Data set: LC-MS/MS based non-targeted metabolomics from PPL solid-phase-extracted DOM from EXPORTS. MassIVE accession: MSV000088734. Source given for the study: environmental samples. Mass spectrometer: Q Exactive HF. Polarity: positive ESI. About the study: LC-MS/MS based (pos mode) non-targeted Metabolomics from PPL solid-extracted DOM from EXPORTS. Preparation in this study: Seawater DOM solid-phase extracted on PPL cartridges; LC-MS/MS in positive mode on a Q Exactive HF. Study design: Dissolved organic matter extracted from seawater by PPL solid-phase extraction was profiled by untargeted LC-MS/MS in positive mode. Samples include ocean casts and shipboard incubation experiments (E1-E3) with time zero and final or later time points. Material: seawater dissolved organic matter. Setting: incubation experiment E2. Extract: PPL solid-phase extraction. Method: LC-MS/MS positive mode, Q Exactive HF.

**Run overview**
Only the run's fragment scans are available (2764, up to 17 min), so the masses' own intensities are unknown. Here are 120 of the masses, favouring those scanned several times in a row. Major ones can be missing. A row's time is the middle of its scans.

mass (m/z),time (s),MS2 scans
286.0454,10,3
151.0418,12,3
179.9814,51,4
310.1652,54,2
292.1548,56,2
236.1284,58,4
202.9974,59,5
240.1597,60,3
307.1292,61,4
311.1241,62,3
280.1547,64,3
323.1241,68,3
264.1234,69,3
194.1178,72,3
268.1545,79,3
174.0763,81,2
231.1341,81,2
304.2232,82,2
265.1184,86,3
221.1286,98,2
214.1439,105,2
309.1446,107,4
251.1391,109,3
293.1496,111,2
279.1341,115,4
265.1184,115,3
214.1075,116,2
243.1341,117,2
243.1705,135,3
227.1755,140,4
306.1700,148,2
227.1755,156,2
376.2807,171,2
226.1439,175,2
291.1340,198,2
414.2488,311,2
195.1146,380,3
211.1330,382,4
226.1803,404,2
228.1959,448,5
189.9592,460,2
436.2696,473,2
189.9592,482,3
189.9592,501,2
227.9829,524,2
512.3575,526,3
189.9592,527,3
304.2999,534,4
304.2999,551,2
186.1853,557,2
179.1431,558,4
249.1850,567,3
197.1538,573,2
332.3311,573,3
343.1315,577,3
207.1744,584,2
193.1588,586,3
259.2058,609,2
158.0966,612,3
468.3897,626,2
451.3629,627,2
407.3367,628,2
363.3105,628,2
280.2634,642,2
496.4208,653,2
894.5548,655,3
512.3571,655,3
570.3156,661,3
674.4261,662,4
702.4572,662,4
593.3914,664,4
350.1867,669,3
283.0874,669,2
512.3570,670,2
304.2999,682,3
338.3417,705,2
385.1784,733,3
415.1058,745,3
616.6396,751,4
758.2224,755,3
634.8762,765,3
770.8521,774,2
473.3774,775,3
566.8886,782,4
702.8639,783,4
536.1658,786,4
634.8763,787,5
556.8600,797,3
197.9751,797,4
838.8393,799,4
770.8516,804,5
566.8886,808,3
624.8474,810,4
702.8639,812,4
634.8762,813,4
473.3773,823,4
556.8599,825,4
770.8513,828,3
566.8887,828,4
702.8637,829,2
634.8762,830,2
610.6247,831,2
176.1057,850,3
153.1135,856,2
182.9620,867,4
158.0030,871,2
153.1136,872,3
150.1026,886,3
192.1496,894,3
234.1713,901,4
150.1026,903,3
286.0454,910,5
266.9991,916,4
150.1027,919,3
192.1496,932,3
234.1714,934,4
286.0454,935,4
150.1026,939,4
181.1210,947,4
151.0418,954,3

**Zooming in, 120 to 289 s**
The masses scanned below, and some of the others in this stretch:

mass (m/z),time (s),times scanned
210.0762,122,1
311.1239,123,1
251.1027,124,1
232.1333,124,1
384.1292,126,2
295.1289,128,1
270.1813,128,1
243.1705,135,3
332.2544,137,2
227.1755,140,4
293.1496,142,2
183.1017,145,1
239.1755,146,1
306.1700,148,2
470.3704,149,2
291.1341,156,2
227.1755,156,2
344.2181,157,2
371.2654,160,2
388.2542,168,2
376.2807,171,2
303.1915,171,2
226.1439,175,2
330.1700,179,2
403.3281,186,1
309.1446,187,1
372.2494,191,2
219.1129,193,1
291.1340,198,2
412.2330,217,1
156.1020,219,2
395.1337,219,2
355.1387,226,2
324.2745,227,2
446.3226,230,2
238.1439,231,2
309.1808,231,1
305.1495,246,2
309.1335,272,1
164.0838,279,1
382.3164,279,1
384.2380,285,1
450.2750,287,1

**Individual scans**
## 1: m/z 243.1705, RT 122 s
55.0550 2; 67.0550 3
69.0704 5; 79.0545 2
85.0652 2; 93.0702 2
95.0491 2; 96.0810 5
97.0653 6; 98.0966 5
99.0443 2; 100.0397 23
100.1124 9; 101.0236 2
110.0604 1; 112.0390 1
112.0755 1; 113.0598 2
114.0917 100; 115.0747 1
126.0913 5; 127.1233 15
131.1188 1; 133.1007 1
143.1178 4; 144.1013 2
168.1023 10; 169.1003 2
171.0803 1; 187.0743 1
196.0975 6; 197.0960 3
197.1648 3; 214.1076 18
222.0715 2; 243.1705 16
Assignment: C12H23N2O3+; most likely C12H22N2O3 as [M+H]+. No structure assigned.
Ranked candidates for C12H22N2O3 [M+H]+:
  19% 1-(6-aminohexanoylamino)cyclopentane-1-carboxylic acid, NCCCCCC(=O)NC1(C(=O)O)CCCC1
  81% none of these
Fragment ions:
  243.1705 C12H23N2O3+ (precursor)
  168.1023 C9H14NO2+ (C3H9NO lost)
  127.1233 C7H15N2+ (C5H8O3 lost)
  126.0913 C7H12NO+ (C5H11NO2 lost)
  114.0917 C6H12NO+ (C6H11NO2 lost)
  100.1124 C6H14N+ (C6H9NO3 lost)
  100.0397 C4H6NO2+ (C8H17NO lost)
  98.0966 C6H12N+ (C6H11NO3 lost)
  97.0653 C6H9O+ (C6H14N2O2 lost)
  96.0810 C6H10N+ (C6H13NO3 lost)
  69.0704 C5H9+ (C7H14N2O3 lost)

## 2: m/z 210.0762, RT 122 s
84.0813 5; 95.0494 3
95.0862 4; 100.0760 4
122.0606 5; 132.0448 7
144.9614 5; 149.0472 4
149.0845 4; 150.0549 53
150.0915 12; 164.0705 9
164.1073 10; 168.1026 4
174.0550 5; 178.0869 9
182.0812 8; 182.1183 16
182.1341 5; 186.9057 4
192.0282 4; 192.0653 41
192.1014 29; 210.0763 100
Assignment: The ion is C10H12NO4+.
Fragment ions:
  210.0763 C10H12NO4+ (precursor)
  192.0653 C10H10NO3+ (H2O lost)
  182.0812 C9H12NO3+ (CO lost)
  174.0550 C10H8NO2+ (2 H2O lost)
  164.0705 C9H10NO2+ (CH2O2 lost)
  150.0549 C8H8NO2+ (C2H4O2 lost)
  132.0448 C8H6NO+ (C2H6O3 lost)
  122.0606 C7H8NO+ (C3H4O3 lost)
  95.0862 C7H11+ (C3HNO4 lost)
  95.0494 C6H7O+ (C4H5NO3 lost)

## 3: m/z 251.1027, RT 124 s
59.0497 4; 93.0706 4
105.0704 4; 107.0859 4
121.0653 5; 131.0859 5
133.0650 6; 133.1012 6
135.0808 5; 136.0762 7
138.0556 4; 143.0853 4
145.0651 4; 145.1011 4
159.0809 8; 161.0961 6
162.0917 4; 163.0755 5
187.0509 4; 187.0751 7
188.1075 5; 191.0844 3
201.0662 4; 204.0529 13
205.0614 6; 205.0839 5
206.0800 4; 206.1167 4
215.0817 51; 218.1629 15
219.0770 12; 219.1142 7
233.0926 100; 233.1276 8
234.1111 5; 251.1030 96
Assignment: The ion is C12H15N2O4+.
Fragment ions:
  251.1030 C12H15N2O4+ (precursor)
  233.0926 C12H13N2O3+ (H2O lost)
  219.0770 C11H11N2O3+ (CH4O lost)
  215.0817 C12H11N2O2+ (2 H2O lost)
  205.0614 C10H9N2O3+ (C2H6O lost)
  204.0529 C10H8N2O3+•
  163.0755 C10H11O2+ (C2H4N2O2 lost)
  161.0961 C11H13O+ (CH2N2O3 lost)
  159.0809 C11H11O+ (CH4N2O3 lost)
  145.1011 C11H13+ (CH2N2O4 lost)
  145.0651 C10H9O+ (C2H6N2O3 lost)
  136.0762 C8H10NO+ (C4H5NO3 lost)
  135.0808 C9H11O+ (C3H4N2O3 lost)
  133.1012 C10H13+ (C2H2N2O4 lost)
  133.0650 C9H9O+ (C3H6N2O3 lost)
  131.0859 C10H11+ (C2H4N2O4 lost)
  121.0653 C8H9O+ (C4H6N2O3 lost)
  105.0704 C8H9+ (C4H6N2O4 lost)
  93.0706 C7H9+ (C5H6N2O4 lost)
  59.0497 C3H7O+ (C9H8N2O3 lost)

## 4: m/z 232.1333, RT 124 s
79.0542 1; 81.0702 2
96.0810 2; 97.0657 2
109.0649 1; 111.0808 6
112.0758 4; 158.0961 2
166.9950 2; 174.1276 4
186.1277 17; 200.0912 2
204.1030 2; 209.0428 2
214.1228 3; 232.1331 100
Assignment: The ion is C14H18NO2+.
Fragment ions:
  232.1331 C14H18NO2+ (precursor)
  214.1228 C14H16NO+ (H2O lost)
  204.1030 C12H14NO2+ (C2H4 lost)
  186.1277 C13H16N+ (CH2O2 lost)
  174.1276 C12H16N+ (C2H2O2 lost)
  158.0961 C11H12N+ (C3H6O2 lost)
  112.0758 C6H10NO+ (C8H8O lost)
  111.0808 C7H11O+ (C7H7NO lost)
  109.0649 C7H9O+ (C7H9NO lost)
  97.0657 C6H9O+ (C8H9NO lost)
  96.0810 C6H10N+ (C8H8O2 lost)
  81.0702 C6H9+ (C8H9NO2 lost)
  79.0542 C6H7+ (C8H11NO2 lost)

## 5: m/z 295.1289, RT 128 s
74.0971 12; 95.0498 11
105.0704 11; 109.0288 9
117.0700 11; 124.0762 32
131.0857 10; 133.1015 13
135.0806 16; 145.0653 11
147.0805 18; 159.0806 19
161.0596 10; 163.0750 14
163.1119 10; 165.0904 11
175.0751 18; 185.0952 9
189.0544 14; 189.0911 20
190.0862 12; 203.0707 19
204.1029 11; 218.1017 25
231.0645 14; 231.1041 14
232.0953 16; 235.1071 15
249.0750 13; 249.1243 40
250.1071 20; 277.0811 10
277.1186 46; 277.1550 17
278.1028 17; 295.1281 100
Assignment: The ion is C14H19N2O5+.
Fragment ions:
  295.1281 C14H19N2O5+ (precursor)
  278.1028 C14H16NO5+ (NH3 lost)
  277.1186 C14H17N2O4+ (H2O lost)
  250.1071 C13H16NO4+ (CH3NO lost)
  249.1243 C13H17N2O3+ (CH2O2 lost)
  204.1029 C12H14NO2+ (C2H5NO3 lost)
  203.0707 C12H11O3+ (C2H8N2O2 lost)
  190.0862 C11H12NO2+ (C3H7NO3 lost)
  189.0911 C12H13O2+ (C2H6N2O3 lost)
  189.0544 C11H9O3+ (C3H10N2O2 lost)
  175.0751 C11H11O2+ (C3H8N2O3 lost)
  163.1119 C11H15O+ (C3H4N2O4 lost)
  163.0750 C10H11O2+ (C4H8N2O3 lost)
  161.0596 C10H9O2+ (C4H10N2O3 lost)
  159.0806 C11H11O+ (C3H8N2O4 lost)
  147.0805 C10H11O+ (C4H8N2O4 lost)
  145.0653 C10H9O+ (C4H10N2O4 lost)
  135.0806 C9H11O+ (C5H8N2O4 lost)
  133.1015 C10H13+ (C4H6N2O5 lost)
  131.0857 C10H11+ (C4H8N2O5 lost)
  124.0762 C7H10NO+ (C7H9NO4 lost)
  117.0700 C9H9+ (C5H10N2O5 lost)
  109.0288 C6H5O2+ (C8H14N2O3 lost)
  105.0704 C8H9+ (C6H10N2O5 lost)
  95.0498 C6H7O+
  74.0971 C4H12N+

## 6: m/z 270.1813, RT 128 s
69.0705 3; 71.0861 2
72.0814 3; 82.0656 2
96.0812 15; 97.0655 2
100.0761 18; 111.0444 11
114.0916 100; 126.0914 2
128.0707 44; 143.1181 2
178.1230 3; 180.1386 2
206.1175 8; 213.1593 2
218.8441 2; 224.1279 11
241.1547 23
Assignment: The ion is C13H24N3O3+. Another ion of the same compound would help confirm this.
Fragment ions:
  241.1547 C12H21N2O3+ (CH3N lost)
  224.1279 C12H18NO3+ (CH6N2 lost)
  206.1175 C12H16NO2+
  128.0707 C6H10NO2+ (C7H14N2O lost)
  114.0916 C6H12NO+ (C7H12N2O2 lost)
  111.0444 C6H7O2+ (C7H17N3O lost)
  100.0761 C5H10NO+ (C8H14N2O2 lost)
  96.0812 C6H10N+ (C7H14N2O3 lost)

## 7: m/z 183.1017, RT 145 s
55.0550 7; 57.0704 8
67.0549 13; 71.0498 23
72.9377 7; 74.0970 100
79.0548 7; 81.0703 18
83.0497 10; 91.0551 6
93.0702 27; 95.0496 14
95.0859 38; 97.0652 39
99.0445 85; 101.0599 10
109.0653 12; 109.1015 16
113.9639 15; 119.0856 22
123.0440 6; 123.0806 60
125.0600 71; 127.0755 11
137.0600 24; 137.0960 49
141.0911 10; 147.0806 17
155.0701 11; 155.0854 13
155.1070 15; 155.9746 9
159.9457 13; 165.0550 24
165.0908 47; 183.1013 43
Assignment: The ion is C10H15O3+.
Fragment ions:
  183.1013 C10H15O3+ (precursor)
  165.0908 C10H13O2+ (H2O lost)
  155.1070 C9H15O2+ (CO lost)
  155.0701 C8H11O3+ (C2H4 lost)
  147.0806 C10H11O+ (2 H2O lost)
  141.0911 C8H13O2+ (C2H2O lost)
  137.0960 C9H13O+ (CH2O2 lost)
  137.0600 C8H9O2+ (C2H6O lost)
  127.0755 C7H11O2+ (C3H4O lost)
  125.0600 C7H9O2+ (C3H6O lost)
  123.0806 C8H11O+ (C2H4O2 lost)
  123.0440 C7H7O2+ (C3H8O lost)
  119.0856 C9H11+ (CH2O2 + H2O lost)
  109.1015 C8H13+ (C2H2O3 lost)
  109.0653 C7H9O+ (C3H6O2 lost)
  101.0599 C5H9O2+ (C5H6O lost)
  99.0445 C5H7O2+ (C5H8O lost)
  97.0652 C6H9O+ (C4H6O2 lost)
  95.0859 C7H11+ (C3H4O3 lost)
  95.0496 C6H7O+ (C4H8O2 lost)
  93.0702 C7H9+ (C3H6O3 lost)
  91.0551 C7H7+ (C3H8O3 lost)
  83.0497 C5H7O+ (C5H8O2 lost)
  81.0703 C6H9+ (C4H6O3 lost)
  79.0548 C6H7+ (C4H8O3 lost)
  71.0498 C4H7O+ (C6H8O2 lost)
  67.0549 C5H7+ (C5H8O3 lost)
  57.0704 C4H9+ (C6H6O3 lost)
  55.0550 C4H7+ (C6H8O3 lost)

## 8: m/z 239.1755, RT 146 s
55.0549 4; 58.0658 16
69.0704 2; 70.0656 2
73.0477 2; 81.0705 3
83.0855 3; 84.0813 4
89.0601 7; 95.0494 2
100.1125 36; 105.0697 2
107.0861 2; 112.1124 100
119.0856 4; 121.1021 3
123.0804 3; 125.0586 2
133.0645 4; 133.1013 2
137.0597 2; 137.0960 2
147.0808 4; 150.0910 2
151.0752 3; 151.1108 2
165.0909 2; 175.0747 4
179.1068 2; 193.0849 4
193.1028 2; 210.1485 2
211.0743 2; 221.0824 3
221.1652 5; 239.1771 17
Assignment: C13H23N2O2+; most likely C13H22N2O2 as [M+H]+. No structure assigned.
Fragment ions:
  239.1771 C13H23N2O2+ (precursor)
  221.1652 C13H21N2O+ (H2O lost)
  119.0856 C9H11+ (C4H12N2O2 lost)
  112.1124 C7H14N+ (C6H9NO2 lost)
  100.1125 C6H14N+ (C7H9NO2 lost)
  58.0658 C3H8N+ (C10H15NO2 lost)

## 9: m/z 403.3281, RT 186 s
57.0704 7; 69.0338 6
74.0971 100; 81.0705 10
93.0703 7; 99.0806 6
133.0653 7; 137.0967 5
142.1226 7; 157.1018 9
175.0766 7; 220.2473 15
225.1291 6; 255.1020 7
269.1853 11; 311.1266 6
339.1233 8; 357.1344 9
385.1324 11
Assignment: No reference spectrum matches. No formula scored well. Fragments with one fitting formula: 157.1018 C12H13+, 142.1226 C8H16NO+, 137.0967 C9H13O+, 99.0806 C6H11O+, 93.0703 C7H9+, 81.0705 C6H9+, 74.0971 C4H12N+, 69.0338 C4H5O+, 57.0704 C4H9+.

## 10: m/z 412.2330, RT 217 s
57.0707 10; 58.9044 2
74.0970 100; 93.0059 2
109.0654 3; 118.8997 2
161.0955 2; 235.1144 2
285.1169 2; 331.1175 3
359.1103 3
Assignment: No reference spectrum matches. Ranked ion formulas (unconfirmed): C21H34NO7+ 0.40. Fragments with one fitting formula: 74.0970 C4H12N+.

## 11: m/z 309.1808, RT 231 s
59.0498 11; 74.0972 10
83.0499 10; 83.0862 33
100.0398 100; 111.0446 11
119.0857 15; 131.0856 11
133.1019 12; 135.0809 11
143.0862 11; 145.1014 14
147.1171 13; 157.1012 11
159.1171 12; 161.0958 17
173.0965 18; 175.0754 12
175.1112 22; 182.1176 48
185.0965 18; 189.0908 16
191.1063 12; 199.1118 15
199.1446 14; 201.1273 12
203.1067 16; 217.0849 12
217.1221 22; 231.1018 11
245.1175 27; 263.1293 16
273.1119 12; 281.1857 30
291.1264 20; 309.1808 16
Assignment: Tentative composition C16H25N2O4+. Another ion of the same compound would help confirm this.
Fragment ions:
  309.1808 C16H25N2O4+ (precursor)
  263.1293 C15H19O4+ (CH6N2 lost)
  245.1175 C15H17O3+
  231.1018 C14H15O3+
  217.1221 C14H17O2+ (C2H8N2O2 lost)
  203.1067 C13H15O2+ (C3H10N2O2 lost)
  201.1273 C14H17O+ (C2H8N2O3 lost)
  199.1446 C10H19N2O2+ (C6H6O2 lost)
  199.1118 C14H15O+
  191.1063 C12H15O2+ (C4H10N2O2 lost)
  189.0908 C12H13O2+ (C4H12N2O2 lost)
  185.0965 C13H13O+
  182.1176 C10H16NO2+ (C6H9NO2 lost)
  175.0754 C11H11O2+ (C5H14N2O2 lost)
  173.0965 C12H13O+ (C4H12N2O3 lost)
  161.0958 C11H13O+ (C5H12N2O3 lost)
  159.1171 C12H15+ (C4H10N2O4 lost)
  157.1012 C12H13+ (C4H12N2O4 lost)
  147.1171 C11H15+ (C5H10N2O4 lost)
  145.1014 C11H13+ (C5H12N2O4 lost)
  143.0862 C11H11+ (C5H14N2O4 lost)
  135.0809 C9H11O+ (C7H14N2O3 lost)
  133.1019 C10H13+ (C6H12N2O4 lost)
  131.0856 C10H11+ (C6H14N2O4 lost)
  119.0857 C9H11+ (C7H14N2O4 lost)
  111.0446 C6H7O2+ (C10H18N2O2 lost)
  100.0398 C4H6NO2+
  83.0862 C6H11+
  83.0499 C5H7O+
  74.0972 C4H12N+
  59.0498 C3H7O+

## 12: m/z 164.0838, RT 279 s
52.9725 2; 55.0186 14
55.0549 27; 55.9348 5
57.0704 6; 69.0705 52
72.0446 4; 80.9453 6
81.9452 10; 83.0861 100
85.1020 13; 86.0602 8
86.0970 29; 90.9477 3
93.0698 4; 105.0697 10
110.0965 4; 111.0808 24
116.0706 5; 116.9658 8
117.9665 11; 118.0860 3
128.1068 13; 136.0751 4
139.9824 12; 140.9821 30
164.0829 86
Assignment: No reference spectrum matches. No formula scored well. Neutral losses: HCl to 128.1068. Fragments with one fitting formula: 111.0808 C7H11O+, 105.0697 C8H9+, 86.0970 C5H12N+, 86.0602 C4H8NO+, 83.0861 C6H11+, 69.0705 C5H9+, 57.0704 C4H9+.

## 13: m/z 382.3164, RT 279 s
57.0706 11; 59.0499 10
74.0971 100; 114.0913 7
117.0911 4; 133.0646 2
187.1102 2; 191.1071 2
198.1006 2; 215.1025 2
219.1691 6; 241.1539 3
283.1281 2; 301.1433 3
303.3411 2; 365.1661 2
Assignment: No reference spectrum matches. No formula scored well. Fragments with one fitting formula: 114.0913 C6H12NO+, 74.0971 C4H12N+.

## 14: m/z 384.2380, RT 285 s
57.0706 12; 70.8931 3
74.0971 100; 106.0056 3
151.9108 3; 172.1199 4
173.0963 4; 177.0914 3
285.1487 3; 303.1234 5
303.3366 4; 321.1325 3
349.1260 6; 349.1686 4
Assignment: Tentative composition C20H34NO6+.
Fragment ions:
  173.0963 C12H13O+
  74.0971 C4H12N+
  57.0706 C4H9+

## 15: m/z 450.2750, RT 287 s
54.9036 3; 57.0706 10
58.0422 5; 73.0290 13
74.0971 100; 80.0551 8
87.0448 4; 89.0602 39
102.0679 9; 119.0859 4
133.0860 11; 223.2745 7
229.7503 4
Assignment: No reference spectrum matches. No formula scored well. Fragments with one fitting formula: 133.0860 C6H13O3+, 89.0602 C4H9O2+, 74.0971 C4H12N+, 73.0290 C3H5O2+.

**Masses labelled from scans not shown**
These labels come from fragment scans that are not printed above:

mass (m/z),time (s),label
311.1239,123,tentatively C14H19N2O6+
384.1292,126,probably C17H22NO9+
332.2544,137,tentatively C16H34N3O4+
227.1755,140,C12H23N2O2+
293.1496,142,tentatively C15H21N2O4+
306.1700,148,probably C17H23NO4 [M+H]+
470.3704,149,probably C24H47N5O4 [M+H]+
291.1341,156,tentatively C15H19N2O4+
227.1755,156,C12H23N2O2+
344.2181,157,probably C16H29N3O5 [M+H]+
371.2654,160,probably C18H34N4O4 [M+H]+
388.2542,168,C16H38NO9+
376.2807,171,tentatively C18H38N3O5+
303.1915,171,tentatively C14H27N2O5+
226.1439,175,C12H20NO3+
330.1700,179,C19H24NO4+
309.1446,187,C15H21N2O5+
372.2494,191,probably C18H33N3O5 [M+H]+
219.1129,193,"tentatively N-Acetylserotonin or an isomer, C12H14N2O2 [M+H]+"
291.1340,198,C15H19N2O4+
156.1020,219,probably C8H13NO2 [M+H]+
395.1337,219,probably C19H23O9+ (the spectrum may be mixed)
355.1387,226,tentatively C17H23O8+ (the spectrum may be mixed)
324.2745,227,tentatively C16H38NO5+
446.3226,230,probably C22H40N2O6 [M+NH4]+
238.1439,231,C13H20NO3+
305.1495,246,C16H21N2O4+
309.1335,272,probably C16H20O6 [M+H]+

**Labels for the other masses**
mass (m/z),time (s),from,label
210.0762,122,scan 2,C10H12NO4+
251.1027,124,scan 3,C12H15N2O4+
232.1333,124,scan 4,C14H18NO2+
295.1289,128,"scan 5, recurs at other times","C14H19N2O5+ (perhaps background, or a peak's tail)"
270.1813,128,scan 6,probably C13H24N3O3+
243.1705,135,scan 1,probably C12H22N2O3 [M+H]+
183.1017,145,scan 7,C10H15O3+
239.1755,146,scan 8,probably C13H22N2O2 [M+H]+
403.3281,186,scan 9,not assigned
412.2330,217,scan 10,not assigned
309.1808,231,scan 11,tentatively C16H25N2O4+
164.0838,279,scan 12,not assigned
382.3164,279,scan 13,not assigned
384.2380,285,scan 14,tentatively C20H34NO6+
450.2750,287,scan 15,not assigned